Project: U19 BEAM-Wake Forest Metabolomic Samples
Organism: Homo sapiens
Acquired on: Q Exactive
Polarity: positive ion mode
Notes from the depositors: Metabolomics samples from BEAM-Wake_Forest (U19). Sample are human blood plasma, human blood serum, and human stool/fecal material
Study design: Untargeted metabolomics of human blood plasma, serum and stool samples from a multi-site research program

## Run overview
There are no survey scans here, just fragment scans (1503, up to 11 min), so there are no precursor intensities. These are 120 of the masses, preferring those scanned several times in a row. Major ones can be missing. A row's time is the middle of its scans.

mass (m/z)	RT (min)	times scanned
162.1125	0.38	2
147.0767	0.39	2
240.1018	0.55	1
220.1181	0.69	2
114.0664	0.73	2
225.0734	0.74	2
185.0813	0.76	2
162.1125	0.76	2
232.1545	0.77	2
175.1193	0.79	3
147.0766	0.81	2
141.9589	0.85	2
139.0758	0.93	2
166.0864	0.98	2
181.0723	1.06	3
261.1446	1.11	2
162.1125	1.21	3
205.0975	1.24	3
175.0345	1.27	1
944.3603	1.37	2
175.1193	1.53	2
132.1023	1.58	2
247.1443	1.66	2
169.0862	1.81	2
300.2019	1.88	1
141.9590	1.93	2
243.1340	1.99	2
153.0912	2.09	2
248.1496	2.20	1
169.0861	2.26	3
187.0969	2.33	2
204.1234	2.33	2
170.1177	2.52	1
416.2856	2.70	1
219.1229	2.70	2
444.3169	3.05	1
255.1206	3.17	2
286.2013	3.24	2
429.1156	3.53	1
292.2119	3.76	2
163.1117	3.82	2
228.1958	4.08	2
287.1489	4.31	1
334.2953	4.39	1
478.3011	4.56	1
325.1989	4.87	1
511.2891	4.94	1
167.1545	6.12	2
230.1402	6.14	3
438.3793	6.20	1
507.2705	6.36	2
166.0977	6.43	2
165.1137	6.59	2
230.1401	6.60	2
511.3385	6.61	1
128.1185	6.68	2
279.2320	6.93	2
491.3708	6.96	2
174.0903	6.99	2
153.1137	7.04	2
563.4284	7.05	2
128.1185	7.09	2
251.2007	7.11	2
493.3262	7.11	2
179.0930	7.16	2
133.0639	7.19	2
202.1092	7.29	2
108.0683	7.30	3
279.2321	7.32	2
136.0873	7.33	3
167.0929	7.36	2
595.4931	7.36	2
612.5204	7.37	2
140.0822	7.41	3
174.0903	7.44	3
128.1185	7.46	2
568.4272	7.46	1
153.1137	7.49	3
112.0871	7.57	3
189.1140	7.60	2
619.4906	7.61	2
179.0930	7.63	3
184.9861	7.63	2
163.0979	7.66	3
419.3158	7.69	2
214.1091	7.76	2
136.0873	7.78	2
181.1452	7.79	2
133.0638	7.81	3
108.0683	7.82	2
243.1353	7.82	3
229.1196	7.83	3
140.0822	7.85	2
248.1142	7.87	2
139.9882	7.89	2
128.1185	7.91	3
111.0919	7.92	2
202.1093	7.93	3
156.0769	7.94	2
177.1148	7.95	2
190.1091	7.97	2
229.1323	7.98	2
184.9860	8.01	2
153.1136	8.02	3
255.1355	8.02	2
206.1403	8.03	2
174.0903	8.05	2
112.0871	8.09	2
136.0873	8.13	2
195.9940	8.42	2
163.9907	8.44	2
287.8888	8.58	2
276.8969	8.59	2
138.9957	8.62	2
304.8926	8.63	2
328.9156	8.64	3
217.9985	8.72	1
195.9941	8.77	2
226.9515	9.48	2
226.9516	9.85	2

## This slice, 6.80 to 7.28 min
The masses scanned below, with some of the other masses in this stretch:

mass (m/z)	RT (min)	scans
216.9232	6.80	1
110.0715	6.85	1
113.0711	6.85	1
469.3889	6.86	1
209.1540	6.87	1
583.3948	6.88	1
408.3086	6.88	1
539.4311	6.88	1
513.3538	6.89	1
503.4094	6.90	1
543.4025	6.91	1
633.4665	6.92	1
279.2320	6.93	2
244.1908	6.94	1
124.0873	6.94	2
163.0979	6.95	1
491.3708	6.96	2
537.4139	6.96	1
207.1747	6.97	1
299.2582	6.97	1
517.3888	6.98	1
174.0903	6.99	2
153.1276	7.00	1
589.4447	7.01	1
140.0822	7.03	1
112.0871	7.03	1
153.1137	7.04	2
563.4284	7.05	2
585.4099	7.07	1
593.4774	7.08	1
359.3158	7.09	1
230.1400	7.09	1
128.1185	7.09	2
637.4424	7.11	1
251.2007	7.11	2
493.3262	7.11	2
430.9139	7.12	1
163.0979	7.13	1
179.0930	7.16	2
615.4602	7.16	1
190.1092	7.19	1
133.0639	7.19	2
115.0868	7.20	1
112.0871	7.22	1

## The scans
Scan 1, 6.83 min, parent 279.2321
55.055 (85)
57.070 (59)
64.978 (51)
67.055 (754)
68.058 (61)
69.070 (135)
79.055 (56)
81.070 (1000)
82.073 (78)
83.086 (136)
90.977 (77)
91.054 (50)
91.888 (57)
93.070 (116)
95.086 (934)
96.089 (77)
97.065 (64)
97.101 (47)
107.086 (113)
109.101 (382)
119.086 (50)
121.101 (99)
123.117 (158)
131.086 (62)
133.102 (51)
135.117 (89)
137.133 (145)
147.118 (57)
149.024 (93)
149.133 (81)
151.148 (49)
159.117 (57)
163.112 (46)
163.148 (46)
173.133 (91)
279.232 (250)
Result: The ion is C18H31O2+. Likely class: Fatty Acyls.
Fragment ions:
  279.232 C18H31O2+ precursor
  163.148 C12H19+
  163.112 C11H15O+
  151.148 C11H19+
  149.133 C11H17+
  147.118 C11H15+
  137.133 C10H17+
  135.117 C10H15+
  133.102 C10H13+
  131.086 C10H11+
  123.117 C9H15+
  121.101 C9H13+
  119.086 C9H11+
  109.101 C8H13+
  107.086 C8H11+
  97.101 C7H13+
  97.065 C6H9O+
  95.086 C7H11+
  93.070 C7H9+
  91.054 C7H7+
  83.086 C6H11+
  81.070 C6H9+
  79.055 C6H7+
  69.070 C5H9+
  67.055 C5H7+
  57.070 C4H9+
  55.055 C4H7+

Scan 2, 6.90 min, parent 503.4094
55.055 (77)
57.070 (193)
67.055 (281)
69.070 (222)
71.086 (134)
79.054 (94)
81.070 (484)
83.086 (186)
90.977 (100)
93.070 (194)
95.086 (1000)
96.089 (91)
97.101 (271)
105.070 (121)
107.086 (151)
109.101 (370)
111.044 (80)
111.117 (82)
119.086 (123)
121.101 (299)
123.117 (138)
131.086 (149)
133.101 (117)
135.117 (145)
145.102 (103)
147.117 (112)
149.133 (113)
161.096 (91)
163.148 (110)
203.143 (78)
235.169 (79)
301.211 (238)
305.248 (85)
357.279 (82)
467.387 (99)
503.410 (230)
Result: The ion is C32H55O4+.
Fragment ions:
  503.410 C32H55O4+ precursor
  357.279 C24H37O2+
  305.248 C20H33O2+
  235.169 C15H23O2+
  203.143 C14H19O+
  163.148 C12H19+
  161.096 C11H13O+
  149.133 C11H17+
  147.117 C11H15+
  145.102 C11H13+
  135.117 C10H15+
  133.101 C10H13+
  131.086 C10H11+
  123.117 C9H15+
  121.101 C9H13+
  119.086 C9H11+
  111.117 C8H15+
  111.044 C6H7O2+
  109.101 C8H13+
  107.086 C8H11+
  105.070 C8H9+
  97.101 C7H13+
  95.086 C7H11+
  93.070 C7H9+
  83.086 C6H11+
  81.070 C6H9+
  79.054 C6H7+
  71.086 C5H11+
  69.070 C5H9+
  67.055 C5H7+
  57.070 C4H9+
  55.055 C4H7+

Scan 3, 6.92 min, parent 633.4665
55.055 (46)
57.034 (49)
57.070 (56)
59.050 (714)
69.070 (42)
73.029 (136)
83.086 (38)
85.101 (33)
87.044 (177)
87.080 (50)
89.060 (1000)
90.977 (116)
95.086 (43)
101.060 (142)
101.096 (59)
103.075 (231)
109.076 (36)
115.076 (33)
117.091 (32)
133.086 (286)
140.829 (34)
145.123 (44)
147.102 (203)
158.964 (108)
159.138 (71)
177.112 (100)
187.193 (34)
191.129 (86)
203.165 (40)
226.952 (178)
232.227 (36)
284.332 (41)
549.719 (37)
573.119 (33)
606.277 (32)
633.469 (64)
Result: Low-mass fragments fit 159.138 C9H19O2+, 147.102 C7H15O3+, 133.086 C6H13O3+, 103.075 C5H11O2+, 101.096 C6H13O+, 101.060 C5H9O2+, 89.060 C4H9O2+, 87.044 C4H7O2+, 73.029 C3H5O2+, 59.050 C3H7O+, 57.070 C4H9+. Often a marker: 133.086 (polyethylene glycol unit), 89.060 (polyethylene glycol unit); isomers are possible.

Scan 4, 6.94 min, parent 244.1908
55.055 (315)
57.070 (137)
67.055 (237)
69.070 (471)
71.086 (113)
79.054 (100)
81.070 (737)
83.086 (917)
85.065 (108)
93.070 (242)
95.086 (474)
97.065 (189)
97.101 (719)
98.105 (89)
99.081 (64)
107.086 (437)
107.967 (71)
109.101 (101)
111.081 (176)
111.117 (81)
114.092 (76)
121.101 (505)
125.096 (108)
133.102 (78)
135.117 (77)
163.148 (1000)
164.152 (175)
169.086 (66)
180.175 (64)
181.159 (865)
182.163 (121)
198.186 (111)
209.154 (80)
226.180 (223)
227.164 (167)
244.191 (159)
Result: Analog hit: Brassylic acid | O=C(O)CCCCCCCCCCCC(=O)O | [M+H]+ | delta -0.9840 | +HN -O. Ion C13H26NO3+, neutral C13H25NO3. Reads as O replaced by NH (such as acid to amide). The link is tentative.
Fragment ions:
  244.191 C13H26NO3+ precursor
  227.164 C13H23O3+
  226.180 C13H24NO2+
  209.154 C13H21O2+
  198.186 C12H24NO+
  181.159 C12H21O+
  180.175 C12H22N+
  163.148 C12H19+
  135.117 C10H15+
  125.096 C8H13O+
  121.101 C9H13+
  114.092 C6H12NO+
  111.081 C7H11O+
  109.101 C8H13+
  107.086 C8H11+
  97.101 C7H13+
  97.065 C6H9O+
  95.086 C7H11+
  93.070 C7H9+
  85.065 C5H9O+
  83.086 C6H11+
  81.070 C6H9+
  79.054 C6H7+
  71.086 C5H11+
  69.070 C5H9+
  67.055 C5H7+
  57.070 C4H9+
  55.055 C4H7+

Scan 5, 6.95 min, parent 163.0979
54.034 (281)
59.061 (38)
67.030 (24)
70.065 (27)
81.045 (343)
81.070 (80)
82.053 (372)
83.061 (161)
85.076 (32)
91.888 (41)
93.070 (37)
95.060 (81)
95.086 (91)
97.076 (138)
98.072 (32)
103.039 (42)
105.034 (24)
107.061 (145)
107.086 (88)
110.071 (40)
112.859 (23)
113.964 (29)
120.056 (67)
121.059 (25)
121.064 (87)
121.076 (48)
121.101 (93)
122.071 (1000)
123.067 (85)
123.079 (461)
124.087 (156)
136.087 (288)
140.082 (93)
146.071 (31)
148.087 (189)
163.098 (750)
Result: The ion is C8H11N4+.
Fragment ions:
  163.098 C8H11N4+ precursor
  136.087 C7H10N3+
  124.087 C6H10N3+
  123.079 C6H9N3+•
  123.067 C5H7N4+
  122.071 C6H8N3+
  121.076 C7H9N2+
  120.056 C6H6N3+
  110.071 C5H8N3+
  107.061 C6H7N2+
  97.076 C5H9N2+
  95.060 C5H7N2+
  83.061 C4H7N2+
  81.070 C6H9+
  81.045 C4H5N2+
  54.034 C3H4N+

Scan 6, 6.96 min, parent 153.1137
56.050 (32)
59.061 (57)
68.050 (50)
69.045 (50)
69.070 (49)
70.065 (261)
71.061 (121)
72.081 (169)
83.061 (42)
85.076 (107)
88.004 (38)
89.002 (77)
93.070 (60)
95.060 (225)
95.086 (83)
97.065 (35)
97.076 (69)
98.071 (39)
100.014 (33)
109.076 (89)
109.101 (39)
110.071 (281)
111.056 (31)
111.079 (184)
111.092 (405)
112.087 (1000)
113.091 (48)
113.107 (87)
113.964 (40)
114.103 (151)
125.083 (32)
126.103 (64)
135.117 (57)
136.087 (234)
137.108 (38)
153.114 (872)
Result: The ion is C7H13N4+.
Fragment ions:
  153.114 C7H13N4+ precursor
  136.087 C7H10N3+
  126.103 C6H12N3+
  114.103 C5H12N3+
  113.107 C6H13N2+
  112.087 C5H10N3+
  111.092 C6H11N2+
  110.071 C5H8N3+
  109.076 C6H9N2+
  97.076 C5H9N2+
  95.060 C5H7N2+
  85.076 C4H9N2+
  83.061 C4H7N2+
  72.081 C4H10N+
  71.061 C3H7N2+
  70.065 C4H8N+
  69.070 C5H9+
  69.045 C3H5N2+
  68.050 C4H6N+
  59.061 C2H7N2+

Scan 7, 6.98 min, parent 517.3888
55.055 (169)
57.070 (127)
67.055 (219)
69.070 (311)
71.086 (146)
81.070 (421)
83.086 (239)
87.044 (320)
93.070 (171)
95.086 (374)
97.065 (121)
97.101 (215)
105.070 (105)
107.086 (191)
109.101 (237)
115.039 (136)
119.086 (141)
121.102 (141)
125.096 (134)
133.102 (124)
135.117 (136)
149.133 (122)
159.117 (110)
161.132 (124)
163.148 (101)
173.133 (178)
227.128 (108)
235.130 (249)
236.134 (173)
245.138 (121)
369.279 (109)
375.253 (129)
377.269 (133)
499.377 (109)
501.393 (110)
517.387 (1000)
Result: The ion is C32H53O5+.
Fragment ions:
  517.387 C32H53O5+ precursor
  377.269 C23H37O4+
  375.253 C23H35O4+
  369.279 C25H37O2+
  245.138 C12H21O5+
  227.128 C12H19O4+
  173.133 C13H17+
  163.148 C12H19+
  161.132 C12H17+
  159.117 C12H15+
  149.133 C11H17+
  135.117 C10H15+
  133.102 C10H13+
  125.096 C8H13O+
  121.102 C9H13+
  119.086 C9H11+
  115.039 C5H7O3+
  109.101 C8H13+
  107.086 C8H11+
  105.070 C8H9+
  97.101 C7H13+
  97.065 C6H9O+
  95.086 C7H11+
  93.070 C7H9+
  87.044 C4H7O2+
  83.086 C6H11+
  81.070 C6H9+
  71.086 C5H11+
  69.070 C5H9+
  67.055 C5H7+
  57.070 C4H9+
  55.055 C4H7+

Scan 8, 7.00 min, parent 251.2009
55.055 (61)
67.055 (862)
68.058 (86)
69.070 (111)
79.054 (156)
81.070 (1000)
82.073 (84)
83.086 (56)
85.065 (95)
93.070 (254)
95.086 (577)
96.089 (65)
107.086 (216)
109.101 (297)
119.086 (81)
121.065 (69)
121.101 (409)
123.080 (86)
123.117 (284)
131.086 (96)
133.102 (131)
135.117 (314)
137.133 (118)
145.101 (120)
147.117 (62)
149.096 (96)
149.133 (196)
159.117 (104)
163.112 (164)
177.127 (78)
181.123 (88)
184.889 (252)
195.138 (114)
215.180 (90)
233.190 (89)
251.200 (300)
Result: The ion is C16H27O2+. Likely class: Fatty Acyls.
Fragment ions:
  251.200 C16H27O2+ precursor
  233.190 C16H25O+
  215.180 C16H23+
  195.138 C12H19O2+
  181.123 C11H17O2+
  177.127 C12H17O+
  163.112 C11H15O+
  149.133 C11H17+
  149.096 C10H13O+
  147.117 C11H15+
  137.133 C10H17+
  135.117 C10H15+
  133.102 C10H13+
  131.086 C10H11+
  123.117 C9H15+
  123.080 C8H11O+
  121.101 C9H13+
  121.065 C8H9O+
  119.086 C9H11+
  109.101 C8H13+
  107.086 C8H11+
  95.086 C7H11+
  93.070 C7H9+
  85.065 C5H9O+
  83.086 C6H11+
  81.070 C6H9+
  79.054 C6H7+
  69.070 C5H9+
  67.055 C5H7+
  55.055 C4H7+

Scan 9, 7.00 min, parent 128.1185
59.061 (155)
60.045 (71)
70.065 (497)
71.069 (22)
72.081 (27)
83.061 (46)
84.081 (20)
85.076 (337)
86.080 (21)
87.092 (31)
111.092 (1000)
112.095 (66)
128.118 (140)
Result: The ion is C6H14N3+.
Fragment ions:
  128.118 C6H14N3+ precursor
  111.092 C6H11N2+
  85.076 C4H9N2+
  83.061 C4H7N2+
  70.065 C4H8N+
  59.061 C2H7N2+
Ranked candidates for C6H13N3 [M+H]+:
  2-(2-methyl-4,5-dihydroimidazol-1-yl)ethanamine, CC1=NCCN1CCN 10%
  not listed 90%

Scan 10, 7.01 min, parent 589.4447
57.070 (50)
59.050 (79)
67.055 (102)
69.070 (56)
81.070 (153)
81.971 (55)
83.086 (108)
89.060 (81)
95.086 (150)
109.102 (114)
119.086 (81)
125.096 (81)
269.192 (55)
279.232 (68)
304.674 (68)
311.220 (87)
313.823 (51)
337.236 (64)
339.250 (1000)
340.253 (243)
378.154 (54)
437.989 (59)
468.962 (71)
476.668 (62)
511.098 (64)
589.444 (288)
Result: Low-mass fragments fit 125.096 C8H13O+, 119.086 C9H11+, 109.102 C8H13+, 95.086 C7H11+, 89.060 C4H9O2+, 83.086 C6H11+, 81.070 C6H9+, 69.070 C5H9+, 67.055 C5H7+, 59.050 C3H7O+, 57.070 C4H9+.

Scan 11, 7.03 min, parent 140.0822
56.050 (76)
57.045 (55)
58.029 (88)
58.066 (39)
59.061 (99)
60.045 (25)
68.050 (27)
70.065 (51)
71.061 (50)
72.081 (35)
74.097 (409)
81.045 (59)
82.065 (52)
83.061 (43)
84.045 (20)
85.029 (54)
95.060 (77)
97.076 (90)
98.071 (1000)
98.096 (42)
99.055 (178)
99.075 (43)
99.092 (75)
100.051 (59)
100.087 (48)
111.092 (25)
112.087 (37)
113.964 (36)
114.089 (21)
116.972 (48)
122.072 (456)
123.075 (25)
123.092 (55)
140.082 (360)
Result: C6H10N3O+; most likely C6H9N3O as [M+H]+. No structure assigned.
Fragment ions:
  140.082 C6H10N3O+ precursor
  122.072 C6H8N3+
  100.051 C3H6N3O+
  99.055 C4H7N2O+
  98.071 C4H8N3+
  97.076 C5H9N2+
  95.060 C5H7N2+
  83.061 C4H7N2+
  82.065 C5H8N+
  81.045 C4H5N2+
  71.061 C3H7N2+
  70.065 C4H8N+
  59.061 C2H7N2+
  58.029 C2H4NO+
  57.045 C2H5N2+
  56.050 C3H6N+

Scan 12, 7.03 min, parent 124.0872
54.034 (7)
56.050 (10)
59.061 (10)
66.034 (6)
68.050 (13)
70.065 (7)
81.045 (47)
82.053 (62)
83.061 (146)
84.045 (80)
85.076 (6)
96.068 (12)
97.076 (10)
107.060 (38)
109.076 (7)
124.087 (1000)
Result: The ion is C6H10N3+.
Fragment ions:
  124.087 C6H10N3+ precursor
  107.060 C6H7N2+
  97.076 C5H9N2+
  85.076 C4H9N2+
  83.061 C4H7N2+
  81.045 C4H5N2+
  70.065 C4H8N+
  68.050 C4H6N+
  59.061 C2H7N2+
  56.050 C3H6N+
  54.034 C3H4N+

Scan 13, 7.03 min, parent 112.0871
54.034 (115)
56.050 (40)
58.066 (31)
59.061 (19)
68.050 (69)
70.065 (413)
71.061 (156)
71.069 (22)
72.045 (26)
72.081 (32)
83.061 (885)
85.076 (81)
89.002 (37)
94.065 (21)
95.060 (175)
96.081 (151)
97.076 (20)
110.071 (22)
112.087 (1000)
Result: The ion is C5H10N3+.
Fragment ions:
  112.087 C5H10N3+ precursor
  95.060 C5H7N2+
  85.076 C4H9N2+
  83.061 C4H7N2+
  71.061 C3H7N2+
  70.065 C4H8N+
  68.050 C4H6N+
  56.050 C3H6N+
  54.034 C3H4N+

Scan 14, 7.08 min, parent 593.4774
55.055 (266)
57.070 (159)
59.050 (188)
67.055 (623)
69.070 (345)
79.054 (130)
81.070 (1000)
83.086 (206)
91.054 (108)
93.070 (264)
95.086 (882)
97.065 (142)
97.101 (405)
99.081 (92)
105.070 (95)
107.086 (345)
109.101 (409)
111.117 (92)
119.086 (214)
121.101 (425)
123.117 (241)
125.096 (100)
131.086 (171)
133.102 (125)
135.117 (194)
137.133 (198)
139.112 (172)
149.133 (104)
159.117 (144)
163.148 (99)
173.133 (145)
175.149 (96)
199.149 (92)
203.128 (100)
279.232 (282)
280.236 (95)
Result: The ion is C36H65O6+.
Fragment ions:
  279.232 C18H31O2+
  203.128 C10H19O4+
  199.149 C15H19+
  175.149 C13H19+
  173.133 C13H17+
  163.148 C12H19+
  159.117 C12H15+
  149.133 C11H17+
  139.112 C9H15O+
  137.133 C10H17+
  135.117 C10H15+
  133.102 C10H13+
  131.086 C10H11+
  125.096 C8H13O+
  123.117 C9H15+
  121.101 C9H13+
  119.086 C9H11+
  111.117 C8H15+
  109.101 C8H13+
  107.086 C8H11+
  105.070 C8H9+
  99.081 C6H11O+
  97.101 C7H13+
  97.065 C6H9O+
  95.086 C7H11+
  93.070 C7H9+
  91.054 C7H7+
  83.086 C6H11+
  81.070 C6H9+
  79.054 C6H7+
  69.070 C5H9+
  67.055 C5H7+
  59.050 C3H7O+
  57.070 C4H9+
  55.055 C4H7+

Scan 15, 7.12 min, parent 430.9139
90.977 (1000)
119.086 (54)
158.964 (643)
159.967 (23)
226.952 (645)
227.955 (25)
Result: Reads as salt cluster ion.

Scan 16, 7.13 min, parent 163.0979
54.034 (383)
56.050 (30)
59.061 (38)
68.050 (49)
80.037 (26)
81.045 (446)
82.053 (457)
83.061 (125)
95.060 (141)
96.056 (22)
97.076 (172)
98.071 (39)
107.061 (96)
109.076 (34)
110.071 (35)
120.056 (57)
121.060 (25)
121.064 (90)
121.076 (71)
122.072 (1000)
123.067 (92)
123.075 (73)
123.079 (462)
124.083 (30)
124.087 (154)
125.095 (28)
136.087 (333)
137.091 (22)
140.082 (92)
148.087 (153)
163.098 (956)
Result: The ion is C8H11N4+.
Fragment ions:
  163.098 C8H11N4+ precursor
  136.087 C7H10N3+
  124.087 C6H10N3+
  123.079 C6H9N3+•
  123.067 C5H7N4+
  122.072 C6H8N3+
  121.076 C7H9N2+
  120.056 C6H6N3+
  107.061 C6H7N2+
  97.076 C5H9N2+
  95.060 C5H7N2+
  83.061 C4H7N2+
  81.045 C4H5N2+
  68.050 C4H6N+
  54.034 C3H4N+

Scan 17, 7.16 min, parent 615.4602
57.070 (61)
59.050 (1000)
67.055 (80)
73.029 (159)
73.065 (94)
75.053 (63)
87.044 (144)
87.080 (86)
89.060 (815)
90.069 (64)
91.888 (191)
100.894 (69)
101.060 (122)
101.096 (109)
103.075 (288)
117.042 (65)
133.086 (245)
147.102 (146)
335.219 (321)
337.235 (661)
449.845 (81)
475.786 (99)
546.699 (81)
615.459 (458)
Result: Best ion formula, uncertain: C36H64NaO6+. This scan alone may not settle the call.
Fragment ions:
  615.459 C36H64NaO6+ precursor
  337.235 C18H34NaO4+
  335.219 C18H32NaO4+
  147.102 C7H15O3+
  103.075 C5H11O2+
  101.096 C6H13O+
  101.060 C5H9O2+
  87.080 C5H11O+
  87.044 C4H7O2+
  73.065 C4H9O+
  73.029 C3H5O2+
  67.055 C5H7+
  59.050 C3H7O+
  57.070 C4H9+

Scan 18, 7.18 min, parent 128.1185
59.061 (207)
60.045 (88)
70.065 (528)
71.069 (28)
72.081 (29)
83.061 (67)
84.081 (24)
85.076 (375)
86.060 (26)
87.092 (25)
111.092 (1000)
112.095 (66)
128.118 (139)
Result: The ion is C6H14N3+.
Fragment ions:
  128.118 C6H14N3+ precursor
  111.092 C6H11N2+
  85.076 C4H9N2+
  83.061 C4H7N2+
  70.065 C4H8N+
  59.061 C2H7N2+
Ranked candidates for C6H13N3 [M+H]+:
  2-(2-methyl-4,5-dihydroimidazol-1-yl)ethanamine, CC1=NCCN1CCN 10%
  not listed 90%

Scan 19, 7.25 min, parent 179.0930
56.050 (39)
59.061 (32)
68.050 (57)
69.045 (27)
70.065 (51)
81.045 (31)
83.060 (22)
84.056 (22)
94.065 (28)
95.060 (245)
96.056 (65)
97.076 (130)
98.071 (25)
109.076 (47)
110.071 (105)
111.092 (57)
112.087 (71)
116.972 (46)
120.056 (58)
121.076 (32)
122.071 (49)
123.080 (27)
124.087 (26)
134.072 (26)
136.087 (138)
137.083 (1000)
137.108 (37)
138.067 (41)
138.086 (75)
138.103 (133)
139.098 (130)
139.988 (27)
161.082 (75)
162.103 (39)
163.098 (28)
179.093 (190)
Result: The ion is C8H11N4O+.
Fragment ions:
  179.093 C8H11N4O+ precursor
  161.082 C8H9N4+
  138.067 C6H8N3O+
  137.083 C6H9N4+
  136.087 C7H10N3+
  122.071 C6H8N3+
  120.056 C6H6N3+
  112.087 C5H10N3+
  111.092 C6H11N2+
  110.071 C5H8N3+
  109.076 C6H9N2+
  97.076 C5H9N2+
  96.056 C4H6N3+
  95.060 C5H7N2+
  70.065 C4H8N+
  68.050 C4H6N+

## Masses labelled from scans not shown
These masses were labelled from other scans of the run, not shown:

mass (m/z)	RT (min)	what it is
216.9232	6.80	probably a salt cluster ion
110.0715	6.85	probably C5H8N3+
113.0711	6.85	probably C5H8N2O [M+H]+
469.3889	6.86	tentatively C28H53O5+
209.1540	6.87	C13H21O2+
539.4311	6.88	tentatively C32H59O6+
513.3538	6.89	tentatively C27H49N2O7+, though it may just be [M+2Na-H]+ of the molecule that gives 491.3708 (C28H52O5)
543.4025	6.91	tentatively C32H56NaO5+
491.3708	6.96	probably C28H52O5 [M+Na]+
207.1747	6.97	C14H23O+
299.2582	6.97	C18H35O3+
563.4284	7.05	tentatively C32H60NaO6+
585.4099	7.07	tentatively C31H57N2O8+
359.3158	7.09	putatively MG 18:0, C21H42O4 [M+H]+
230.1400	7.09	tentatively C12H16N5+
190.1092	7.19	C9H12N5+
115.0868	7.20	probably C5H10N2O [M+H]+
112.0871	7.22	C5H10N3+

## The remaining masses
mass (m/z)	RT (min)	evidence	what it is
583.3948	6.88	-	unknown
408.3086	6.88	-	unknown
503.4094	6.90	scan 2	C32H55O4+
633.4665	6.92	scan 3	unknown
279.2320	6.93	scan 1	C18H31O2+
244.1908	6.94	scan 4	probably C13H25NO3 [M+H]+
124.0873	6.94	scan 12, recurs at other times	C6H10N3+ (perhaps background, or a peak's tail)
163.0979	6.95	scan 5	C8H11N4+
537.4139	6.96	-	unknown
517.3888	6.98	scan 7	C32H53O5+
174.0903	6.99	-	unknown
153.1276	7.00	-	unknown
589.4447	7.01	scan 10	unknown
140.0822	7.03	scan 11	probably C6H9N3O [M+H]+
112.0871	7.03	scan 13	C5H10N3+
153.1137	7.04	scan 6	C7H13N4+
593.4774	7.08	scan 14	C36H65O6+
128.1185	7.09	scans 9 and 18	C6H14N3+
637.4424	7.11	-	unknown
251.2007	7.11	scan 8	C16H27O2+
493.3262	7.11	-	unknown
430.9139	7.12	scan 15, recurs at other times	probably a salt cluster ion (perhaps background, or a peak's tail)
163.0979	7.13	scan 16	C8H11N4+
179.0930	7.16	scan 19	C8H11N4O+
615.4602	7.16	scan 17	tentatively C36H64NaO6+
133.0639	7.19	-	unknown